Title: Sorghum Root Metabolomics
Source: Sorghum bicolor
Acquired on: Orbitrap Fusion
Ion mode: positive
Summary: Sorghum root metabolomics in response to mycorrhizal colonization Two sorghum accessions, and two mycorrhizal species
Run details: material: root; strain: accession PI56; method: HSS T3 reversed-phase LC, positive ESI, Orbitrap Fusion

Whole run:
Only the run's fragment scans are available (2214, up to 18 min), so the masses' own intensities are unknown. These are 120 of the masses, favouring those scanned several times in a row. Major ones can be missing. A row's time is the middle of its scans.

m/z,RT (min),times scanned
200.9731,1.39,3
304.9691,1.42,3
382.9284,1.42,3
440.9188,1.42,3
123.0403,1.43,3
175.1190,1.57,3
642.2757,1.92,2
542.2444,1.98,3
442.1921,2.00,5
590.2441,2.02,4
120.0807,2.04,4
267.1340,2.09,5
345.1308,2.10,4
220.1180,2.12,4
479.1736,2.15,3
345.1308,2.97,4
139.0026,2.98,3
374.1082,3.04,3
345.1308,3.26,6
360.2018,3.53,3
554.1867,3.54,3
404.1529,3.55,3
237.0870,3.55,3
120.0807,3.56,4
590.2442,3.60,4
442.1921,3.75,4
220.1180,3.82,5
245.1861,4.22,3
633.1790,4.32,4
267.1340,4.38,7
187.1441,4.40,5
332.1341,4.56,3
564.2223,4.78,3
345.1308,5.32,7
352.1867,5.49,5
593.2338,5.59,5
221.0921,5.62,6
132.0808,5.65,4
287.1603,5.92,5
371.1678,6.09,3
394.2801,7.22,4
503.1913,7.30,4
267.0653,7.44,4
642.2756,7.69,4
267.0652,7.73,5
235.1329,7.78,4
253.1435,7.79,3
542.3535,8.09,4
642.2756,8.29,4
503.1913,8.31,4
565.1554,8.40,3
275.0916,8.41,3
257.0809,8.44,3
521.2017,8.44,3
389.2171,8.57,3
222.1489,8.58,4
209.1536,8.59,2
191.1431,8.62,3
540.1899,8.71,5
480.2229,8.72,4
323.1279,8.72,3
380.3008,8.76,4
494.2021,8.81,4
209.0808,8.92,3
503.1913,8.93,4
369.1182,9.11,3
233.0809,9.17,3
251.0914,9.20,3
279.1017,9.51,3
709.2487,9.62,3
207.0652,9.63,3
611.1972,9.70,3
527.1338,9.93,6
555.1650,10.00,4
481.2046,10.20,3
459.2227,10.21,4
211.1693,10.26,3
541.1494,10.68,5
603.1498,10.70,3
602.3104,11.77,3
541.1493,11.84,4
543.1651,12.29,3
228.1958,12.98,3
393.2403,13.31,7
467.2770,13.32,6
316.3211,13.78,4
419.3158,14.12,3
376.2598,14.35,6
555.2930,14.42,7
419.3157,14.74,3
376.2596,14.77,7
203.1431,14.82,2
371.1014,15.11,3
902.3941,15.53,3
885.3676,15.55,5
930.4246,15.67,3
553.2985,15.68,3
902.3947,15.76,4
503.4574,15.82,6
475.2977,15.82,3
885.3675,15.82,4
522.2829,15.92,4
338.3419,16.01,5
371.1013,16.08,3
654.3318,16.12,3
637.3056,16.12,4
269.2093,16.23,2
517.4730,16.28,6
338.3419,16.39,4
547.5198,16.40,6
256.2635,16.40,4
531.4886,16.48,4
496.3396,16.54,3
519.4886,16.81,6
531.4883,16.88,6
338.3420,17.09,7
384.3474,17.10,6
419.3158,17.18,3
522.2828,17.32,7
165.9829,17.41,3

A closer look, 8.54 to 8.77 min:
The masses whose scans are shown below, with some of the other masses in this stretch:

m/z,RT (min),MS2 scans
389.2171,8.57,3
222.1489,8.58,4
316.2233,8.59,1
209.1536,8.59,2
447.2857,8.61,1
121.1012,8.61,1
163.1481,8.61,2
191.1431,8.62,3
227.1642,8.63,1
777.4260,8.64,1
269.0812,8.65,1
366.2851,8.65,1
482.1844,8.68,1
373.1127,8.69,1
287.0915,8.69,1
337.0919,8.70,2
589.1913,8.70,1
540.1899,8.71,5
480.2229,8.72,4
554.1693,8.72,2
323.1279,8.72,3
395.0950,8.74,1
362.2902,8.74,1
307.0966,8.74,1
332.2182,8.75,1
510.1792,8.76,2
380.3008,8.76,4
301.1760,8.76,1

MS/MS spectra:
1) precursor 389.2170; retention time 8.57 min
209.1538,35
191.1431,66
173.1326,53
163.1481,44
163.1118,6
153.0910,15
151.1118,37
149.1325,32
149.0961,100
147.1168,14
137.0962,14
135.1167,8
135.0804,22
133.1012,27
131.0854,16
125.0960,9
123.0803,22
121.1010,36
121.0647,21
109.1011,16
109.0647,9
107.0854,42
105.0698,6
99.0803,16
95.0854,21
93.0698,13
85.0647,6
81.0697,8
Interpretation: C19H33O8+; most likely C19H32O8 as [M+H]+. No structure assigned. Likely class: Fatty Acyls.
Peaks:
- m/z 209.1538 C13H21O2+
- m/z 191.1431 C13H19O+
- m/z 173.1326 C13H17+
- m/z 163.1481 C12H19+
- m/z 163.1118 C11H15O+
- m/z 153.0910 C9H13O2+
- m/z 151.1118 C10H15O+
- m/z 149.1325 C11H17+
- m/z 149.0961 C10H13O+
- m/z 147.1168 C11H15+
- m/z 137.0962 C9H13O+
- m/z 135.1167 C10H15+
- m/z 135.0804 C9H11O+
- m/z 133.1012 C10H13+
- m/z 131.0854 C10H11+
- m/z 125.0960 C8H13O+
- m/z 123.0803 C8H11O+
- m/z 121.1010 C9H13+
- m/z 121.0647 C8H9O+
- m/z 109.1011 C8H13+
- m/z 109.0647 C7H9O+
- m/z 107.0854 C8H11+
- m/z 105.0698 C8H9+
- m/z 99.0803 C6H11O+
- m/z 95.0854 C7H11+
- m/z 93.0698 C7H9+
- m/z 85.0647 C5H9O+
- m/z 81.0697 C6H9+

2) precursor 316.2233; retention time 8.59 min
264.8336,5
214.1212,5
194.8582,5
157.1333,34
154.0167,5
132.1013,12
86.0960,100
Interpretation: C15H30N3O4+; most likely C15H29N3O4 as [M+H]+. No structure assigned.
Possible structures for C15H29N3O4 [M+H]+ (probability):
- Ala-Ile-Ile, CCC(C)C(NC(=O)C(NC(=O)C(C)N)C(C)CC)C(=O)O: 0.08
- Ala-Ile-Leu, CCC(C)C(NC(=O)C(C)N)C(=O)NC(CC(C)C)C(=O)O: 0.06
- Ala-Leu-Ile, CCC(C)C(NC(=O)C(CC(C)C)NC(=O)C(C)N)C(=O)O: 0.05
- Ala-Leu-Leu, CC(C)CC(NC(=O)C(CC(C)C)NC(=O)C(C)N)C(=O)O: 0.03
- something else: 0.78
Peaks:
- m/z 157.1333 C8H17N2O+
- m/z 132.1013 C6H14NO2+
- m/z 86.0960 C5H12N+

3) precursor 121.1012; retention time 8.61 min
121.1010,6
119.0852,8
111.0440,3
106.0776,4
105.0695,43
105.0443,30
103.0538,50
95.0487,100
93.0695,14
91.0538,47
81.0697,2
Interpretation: Composition C9H13+; not identified further. Some main peaks are unassigned, so the spectrum may be mixed.

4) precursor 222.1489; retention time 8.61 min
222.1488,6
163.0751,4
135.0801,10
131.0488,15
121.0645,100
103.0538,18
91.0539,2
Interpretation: Likely [(2S)-1-methoxy-1-oxo-3-phenylpropan-2-yl]-trimethylazanium, COC(=O)C(Cc1ccccc1)[N+](C)(C)C (C13H20NO2, [M]+).
Possible structures for C13H20NO2 [M]+ (probability):
- [(2S)-1-methoxy-1-oxo-3-phenylpropan-2-yl]-trimethylazanium, COC(=O)C(Cc1ccccc1)[N+](C)(C)C: 0.72
- something else: 0.28
Peaks:
- m/z 222.1488 precursor
- m/z 135.0801 C9H11O+ loss of C4H9NO
- m/z 121.0645 C8H9O+
- m/z 103.0538 C8H7+

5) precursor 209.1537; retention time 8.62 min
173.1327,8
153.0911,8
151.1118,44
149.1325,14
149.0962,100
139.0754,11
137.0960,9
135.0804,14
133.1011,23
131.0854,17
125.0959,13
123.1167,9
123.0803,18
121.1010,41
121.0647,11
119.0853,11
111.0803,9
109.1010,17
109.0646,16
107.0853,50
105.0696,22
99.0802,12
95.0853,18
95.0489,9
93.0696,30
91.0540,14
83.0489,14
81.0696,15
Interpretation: Composition C13H21O2+; not identified further.
Peaks:
- m/z 173.1327 C13H17+ loss of 2 H2O
- m/z 153.0911 C9H13O2+ loss of C4H8
- m/z 151.1118 C10H15O+ loss of C3H6O
- m/z 149.1325 C11H17+ loss of C2H4O2
- m/z 149.0962 C10H13O+ loss of C3H8O
- m/z 139.0754 C8H11O2+ loss of C5H10
- m/z 137.0960 C9H13O+ loss of C4H8O
- m/z 135.0804 C9H11O+ loss of C4H10O
- m/z 133.1011 C10H13+ loss of C3H8O2
- m/z 131.0854 C10H11+
- m/z 125.0959 C8H13O+ loss of C5H8O
- m/z 123.1167 C9H15+ loss of C4H6O2
- m/z 123.0803 C8H11O+ loss of C5H10O
- m/z 121.1010 C9H13+ loss of C4H8O2
- m/z 121.0647 C8H9O+ loss of C5H12O
- m/z 119.0853 C9H11+ loss of C4H10O2
- m/z 111.0803 C7H11O+ loss of C6H10O
- m/z 109.1010 C8H13+
- m/z 109.0646 C7H9O+
- m/z 107.0853 C8H11+
- m/z 105.0696 C8H9+
- m/z 99.0802 C6H11O+
- m/z 95.0853 C7H11+
- m/z 95.0489 C6H7O+
- m/z 93.0696 C7H9+
- m/z 91.0540 C7H7+
- m/z 83.0489 C5H7O+
- m/z 81.0696 C6H9+

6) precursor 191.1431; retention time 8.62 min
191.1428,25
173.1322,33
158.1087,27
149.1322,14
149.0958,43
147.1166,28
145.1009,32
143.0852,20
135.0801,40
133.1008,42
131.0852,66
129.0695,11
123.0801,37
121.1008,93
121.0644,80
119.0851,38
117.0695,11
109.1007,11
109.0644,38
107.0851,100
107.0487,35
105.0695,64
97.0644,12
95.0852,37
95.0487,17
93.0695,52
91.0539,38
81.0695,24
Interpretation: Composition C13H19O+; not identified further.
Peaks:
- m/z 191.1428 precursor
- m/z 173.1322 C13H17+ loss of H2O
- m/z 158.1087 C12H14+•
- m/z 149.1322 C11H17+ loss of C2H2O
- m/z 149.0958 C10H13O+ loss of C3H6
- m/z 147.1166 C11H15+ loss of C2H4O
- m/z 145.1009 C11H13+ loss of C2H6O
- m/z 143.0852 C11H11+
- m/z 135.0801 C9H11O+ loss of C4H8
- m/z 133.1008 C10H13+ loss of C3H6O
- m/z 131.0852 C10H11+ loss of C3H8O
- m/z 129.0695 C10H9+
- m/z 123.0801 C8H11O+ loss of C5H8
- m/z 121.1008 C9H13+ loss of C4H6O
- m/z 121.0644 C8H9O+ loss of C5H10
- m/z 119.0851 C9H11+ loss of C4H8O
- m/z 117.0695 C9H9+ loss of C4H10O
- m/z 109.1007 C8H13+ loss of C5H6O
- m/z 109.0644 C7H9O+ loss of C6H10
- m/z 107.0851 C8H11+ loss of C5H8O
- m/z 107.0487 C7H7O+ loss of C6H12
- m/z 105.0695 C8H9+ loss of C5H10O
- m/z 97.0644 C6H9O+ loss of C7H10
- m/z 95.0852 C7H11+ loss of C6H8O
- m/z 95.0487 C6H7O+ loss of C7H12
- m/z 93.0695 C7H9+ loss of C6H10O
- m/z 91.0539 C7H7+
- m/z 81.0695 C6H9+

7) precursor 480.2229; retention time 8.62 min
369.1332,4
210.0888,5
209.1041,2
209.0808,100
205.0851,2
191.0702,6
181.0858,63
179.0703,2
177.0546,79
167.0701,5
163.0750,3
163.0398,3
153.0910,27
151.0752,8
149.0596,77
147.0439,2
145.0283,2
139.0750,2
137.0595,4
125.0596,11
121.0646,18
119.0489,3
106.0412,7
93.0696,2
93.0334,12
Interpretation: C24H34NO9+; most likely C24H30O9 as [M+NH4]+. No structure assigned.
Peaks:
- m/z 209.0808 C11H13O4+
- m/z 191.0702 C11H11O3+
- m/z 181.0858 C10H13O3+
- m/z 177.0546 C10H9O3+
- m/z 167.0701 C9H11O3+
- m/z 153.0910 C9H13O2+
- m/z 151.0752 C9H11O2+
- m/z 149.0596 C9H9O2+
- m/z 125.0596 C7H9O2+
- m/z 121.0646 C8H9O+
- m/z 93.0334 C6H5O+

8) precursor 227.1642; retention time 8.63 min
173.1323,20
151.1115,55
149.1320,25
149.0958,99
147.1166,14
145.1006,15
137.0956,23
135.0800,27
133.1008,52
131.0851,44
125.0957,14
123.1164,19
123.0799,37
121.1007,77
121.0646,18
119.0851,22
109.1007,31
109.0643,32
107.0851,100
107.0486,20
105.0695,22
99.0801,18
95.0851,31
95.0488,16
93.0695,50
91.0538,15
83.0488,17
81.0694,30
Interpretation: C13H23O3+; most likely C13H22O3 as [M+H]+. No structure assigned.
Peaks:
- m/z 173.1323 C13H17+ loss of 3 H2O
- m/z 151.1115 C10H15O+ loss of C3H8O2
- m/z 149.1320 C11H17+ loss of C2H6O3
- m/z 149.0958 C10H13O+
- m/z 147.1166 C11H15+
- m/z 145.1006 C11H13+
- m/z 137.0956 C9H13O+ loss of C4H10O2
- m/z 133.1008 C10H13+
- m/z 131.0851 C10H11+
- m/z 125.0957 C8H13O+
- m/z 123.1164 C9H15+
- m/z 123.0799 C8H11O+
- m/z 121.1007 C9H13+
- m/z 121.0646 C8H9O+
- m/z 119.0851 C9H11+
- m/z 109.1007 C8H13+
- m/z 109.0643 C7H9O+
- m/z 107.0851 C8H11+
- m/z 107.0486 C7H7O+
- m/z 105.0695 C8H9+
- m/z 99.0801 C6H11O+
- m/z 95.0851 C7H11+
- m/z 95.0488 C6H7O+
- m/z 93.0695 C7H9+
- m/z 91.0538 C7H7+
- m/z 83.0488 C5H7O+
- m/z 81.0694 C6H9+

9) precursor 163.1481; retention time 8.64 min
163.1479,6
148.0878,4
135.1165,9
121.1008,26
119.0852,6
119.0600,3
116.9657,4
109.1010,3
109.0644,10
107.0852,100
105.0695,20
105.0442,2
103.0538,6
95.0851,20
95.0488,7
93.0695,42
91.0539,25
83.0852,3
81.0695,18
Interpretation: Composition C12H19+; not identified further.
Peaks:
- m/z 163.1479 precursor
- m/z 135.1165 C10H15+ loss of C2H4
- m/z 121.1008 C9H13+ loss of C3H6
- m/z 119.0852 C9H11+ loss of C3H8
- m/z 107.0852 C8H11+ loss of C4H8
- m/z 105.0695 C8H9+ loss of C4H10
- m/z 95.0851 C7H11+ loss of C5H8
- m/z 93.0695 C7H9+ loss of C5H10
- m/z 91.0539 C7H7+ loss of C5H12
- m/z 81.0695 C6H9+ loss of C6H10

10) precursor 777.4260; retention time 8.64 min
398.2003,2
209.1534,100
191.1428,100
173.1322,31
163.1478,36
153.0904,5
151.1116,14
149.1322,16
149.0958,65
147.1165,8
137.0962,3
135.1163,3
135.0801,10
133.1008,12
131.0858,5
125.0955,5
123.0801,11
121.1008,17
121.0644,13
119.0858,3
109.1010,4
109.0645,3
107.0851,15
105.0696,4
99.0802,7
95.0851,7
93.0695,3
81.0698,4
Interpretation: Appears at about the same time as scan 1, and the two masses fit one molecule, C19H32O8, as [M+H]+ there and [2M+H]+ here. Without that clue: By mass alone: 173.1322 C13H17+, 163.1478 C12H19+, 153.0904 C9H13O2+, 151.1116 C10H15O+, 149.1322 C11H17+, 149.0958 C10H13O+, 147.1165 C11H15+, 135.0801 C9H11O+, 133.1008 C10H13+, 125.0955 C8H13O+, 123.0801 C8H11O+, 121.1008 C9H13+, 121.0644 C8H9O+, 107.0851 C8H11+, 99.0802 C6H11O+, 95.0851 C7H11+.

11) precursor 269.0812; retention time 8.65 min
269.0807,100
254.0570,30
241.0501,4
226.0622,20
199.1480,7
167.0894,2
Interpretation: C16H13O4+; most likely C16H12O4 as [M+H]+. No structure assigned.
Peaks:
- m/z 269.0807 precursor
- m/z 254.0570 C15H10O4+•
- m/z 226.0622 C14H10O3+•

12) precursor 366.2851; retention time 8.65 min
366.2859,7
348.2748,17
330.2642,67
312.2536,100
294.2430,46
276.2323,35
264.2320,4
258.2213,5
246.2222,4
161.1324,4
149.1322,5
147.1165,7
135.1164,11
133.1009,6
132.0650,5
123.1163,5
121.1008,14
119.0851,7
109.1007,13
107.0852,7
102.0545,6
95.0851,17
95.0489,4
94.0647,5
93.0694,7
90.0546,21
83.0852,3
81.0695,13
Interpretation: C18H40NO6+; most likely C18H39NO6 as [M+H]+. No structure assigned.

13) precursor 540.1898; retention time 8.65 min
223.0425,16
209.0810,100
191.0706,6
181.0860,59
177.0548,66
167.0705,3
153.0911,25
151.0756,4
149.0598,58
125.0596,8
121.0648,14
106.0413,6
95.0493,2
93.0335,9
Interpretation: By mass alone: 125.0596 C7H9O2+, 121.0648 C8H9O+, 93.0335 C6H5O+.

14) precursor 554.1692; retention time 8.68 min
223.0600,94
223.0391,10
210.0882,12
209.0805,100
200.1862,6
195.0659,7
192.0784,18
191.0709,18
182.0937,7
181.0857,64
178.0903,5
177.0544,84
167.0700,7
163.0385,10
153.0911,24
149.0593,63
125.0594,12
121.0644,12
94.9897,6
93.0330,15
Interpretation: By mass alone: 167.0700 C9H11O3+, 125.0594 C7H9O2+, 121.0644 C8H9O+, 93.0330 C6H5O+.

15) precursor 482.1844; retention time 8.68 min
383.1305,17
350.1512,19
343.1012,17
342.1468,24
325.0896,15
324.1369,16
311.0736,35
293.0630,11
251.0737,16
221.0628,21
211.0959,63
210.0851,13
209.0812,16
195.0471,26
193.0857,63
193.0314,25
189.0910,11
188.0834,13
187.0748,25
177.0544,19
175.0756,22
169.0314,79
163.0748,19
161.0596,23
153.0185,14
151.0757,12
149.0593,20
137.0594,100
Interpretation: Likely calcium adduct ion: CaC17H36N3O8S+.

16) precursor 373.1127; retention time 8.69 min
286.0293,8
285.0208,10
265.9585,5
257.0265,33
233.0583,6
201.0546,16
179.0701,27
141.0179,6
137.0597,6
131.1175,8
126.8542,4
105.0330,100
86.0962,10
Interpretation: [M+H]+ of C16H20O10; probably O=C(OCC(O)COC1OC(C(=O)O)C(O)C(O)C1O)c1ccccc1 or a near isomer.
Possible structures for C16H20O10 [M+H]+ (probability):
- O=C(OCC(O)COC1OC(C(=O)O)C(O)C(O)C1O)c1ccccc1: 0.37
- O=C(OCC(CO)OC1OC(C(=O)O)C(O)C(O)C1O)c1ccccc1 (in silico): 0.06
- something else: 0.57
Peaks:
- m/z 201.0546 C12H9O3+
- m/z 179.0701 C10H11O3+
- m/z 141.0179 C6H5O4+
- m/z 137.0597 C8H9O2+
- m/z 105.0330 C7H5O+

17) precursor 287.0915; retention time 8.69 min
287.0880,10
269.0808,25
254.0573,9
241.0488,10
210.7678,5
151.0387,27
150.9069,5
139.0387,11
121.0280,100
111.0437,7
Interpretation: C16H15O5+; most likely C16H14O5 as [M+H]+. No structure assigned.
Peaks:
- m/z 287.0880 precursor
- m/z 269.0808 C16H13O4+ loss of H2O
- m/z 241.0488 C14H9O4+ loss of C2H6O
- m/z 151.0387 C8H7O3+
- m/z 139.0387 C7H7O3+
- m/z 121.0280 C7H5O2+
- m/z 111.0437 C6H7O2+

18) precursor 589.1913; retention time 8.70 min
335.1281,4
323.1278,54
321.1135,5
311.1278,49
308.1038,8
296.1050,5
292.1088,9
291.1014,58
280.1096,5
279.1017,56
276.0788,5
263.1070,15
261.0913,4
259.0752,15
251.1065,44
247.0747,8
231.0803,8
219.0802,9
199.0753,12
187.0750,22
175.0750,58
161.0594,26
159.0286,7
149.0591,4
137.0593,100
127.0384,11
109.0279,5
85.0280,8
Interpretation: Composition C29H33O13+; not identified further.
Peaks:
- m/z 323.1278 C20H19O4+
- m/z 311.1278 C19H19O4+
- m/z 291.1014 C19H15O3+
- m/z 279.1017 C18H15O3+
- m/z 259.0752 C18H11O2+
- m/z 251.1065 C17H15O2+
- m/z 247.0747 C17H11O2+
- m/z 231.0803 C17H11O+
- m/z 219.0802 C16H11O+
- m/z 199.0753 C13H11O2+
- m/z 187.0750 C12H11O2+
- m/z 175.0750 C11H11O2+
- m/z 161.0594 C10H9O2+
- m/z 159.0286 C6H7O5+
- m/z 137.0593 C8H9O2+
- m/z 127.0384 C6H7O3+
- m/z 109.0279 C6H5O2+
- m/z 85.0280 C4H5O2+

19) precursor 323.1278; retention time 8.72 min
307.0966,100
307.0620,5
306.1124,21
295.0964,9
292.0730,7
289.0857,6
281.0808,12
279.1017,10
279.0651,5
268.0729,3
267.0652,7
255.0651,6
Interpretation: Composition C20H19O4+; not identified further.

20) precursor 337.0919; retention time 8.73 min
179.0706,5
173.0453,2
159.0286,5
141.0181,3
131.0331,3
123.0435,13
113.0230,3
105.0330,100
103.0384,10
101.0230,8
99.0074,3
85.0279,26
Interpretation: Tentative composition C16H17O8+.
Peaks:
- m/z 179.0706 C10H11O3+
- m/z 159.0286 C6H7O5+
- m/z 123.0435 C7H7O2+
- m/z 105.0330 C7H5O+
- m/z 103.0384 C4H7O3+
- m/z 101.0230 C4H5O3+
- m/z 85.0279 C4H5O2+

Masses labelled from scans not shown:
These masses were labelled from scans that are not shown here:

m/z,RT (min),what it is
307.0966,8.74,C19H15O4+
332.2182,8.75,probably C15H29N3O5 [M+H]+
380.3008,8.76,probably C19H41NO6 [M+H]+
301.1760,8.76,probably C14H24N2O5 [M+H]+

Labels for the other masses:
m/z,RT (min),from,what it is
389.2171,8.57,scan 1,probably C19H32O8 [M+H]+
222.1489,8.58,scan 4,"likely [(2S)-1-methoxy-1-oxo-3-phenylpropan-2-yl]-trimethylazanium, C13H20NO2 [M]+"
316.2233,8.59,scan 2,probably C15H29N3O4 [M+H]+
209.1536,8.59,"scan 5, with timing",probably [M+H-H2O]+ of the molecule that gives 227.1642 (C13H22O3)
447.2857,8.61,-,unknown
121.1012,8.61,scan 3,probably C9H13+ (the spectrum may be mixed)
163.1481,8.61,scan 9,C12H19+
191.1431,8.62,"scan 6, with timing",probably [M+H-2H2O]+ of the molecule that gives 227.1642 (C13H22O3)
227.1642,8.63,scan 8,probably C13H22O3 [M+H]+
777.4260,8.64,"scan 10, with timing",probably [2M+H]+ of the molecule that gives 389.2171 (C19H32O8)
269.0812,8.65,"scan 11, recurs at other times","probably C16H12O4 [M+H]+ (perhaps background, or a peak's tail)"
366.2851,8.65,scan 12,probably C18H39NO6 [M+H]+
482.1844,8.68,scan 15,probably a calcium adduct ion
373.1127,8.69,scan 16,"likely O=C(OCC(O)COC1OC(C(=O)O)C(O)C(O)C1O)c1ccccc1 or an isomer, C16H20O10 [M+H]+"
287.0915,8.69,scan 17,probably C16H14O5 [M+H]+
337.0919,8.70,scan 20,tentatively C16H17O8+
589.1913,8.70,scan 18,C29H33O13+
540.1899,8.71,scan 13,unknown
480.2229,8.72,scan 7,probably C24H30O9 [M+NH4]+
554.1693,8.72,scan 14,unknown
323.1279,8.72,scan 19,probably C20H19O4+
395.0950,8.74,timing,probably [M+Na]+ of the molecule that gives 373.1127 (likely O=C(OCC(O)COC1OC(C(=O)O)C(O)C(O)C1O)c1ccccc1 or an isomer)
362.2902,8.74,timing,probably [M+H-H2O]+ of the molecule that gives 380.3008 (C19H41NO6)
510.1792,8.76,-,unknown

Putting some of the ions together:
- At 8.57 min, 2 masses probably come from one molecule, C19H32O8: 389.2171 [M+H]+ and 777.4260 [2M+H]+.
- At 8.63 min, 3 masses probably come from one molecule, C13H22O3: 227.1642 [M+H]+, 209.1536 [M+H-H2O]+ and 191.1431 [M+H-2H2O]+.
- At 8.69 min, 2 masses probably come from one molecule, likely O=C(OCC(O)COC1OC(C(=O)O)C(O)C(O)C1O)c1ccccc1 or an isomer (C16H20O10): 373.1127 [M+H]+ and 395.0950 [M+Na]+.
- At 8.76 min, 2 masses probably come from one molecule, C19H41NO6: 380.3008 [M+H]+ and 362.2902 [M+H-H2O]+.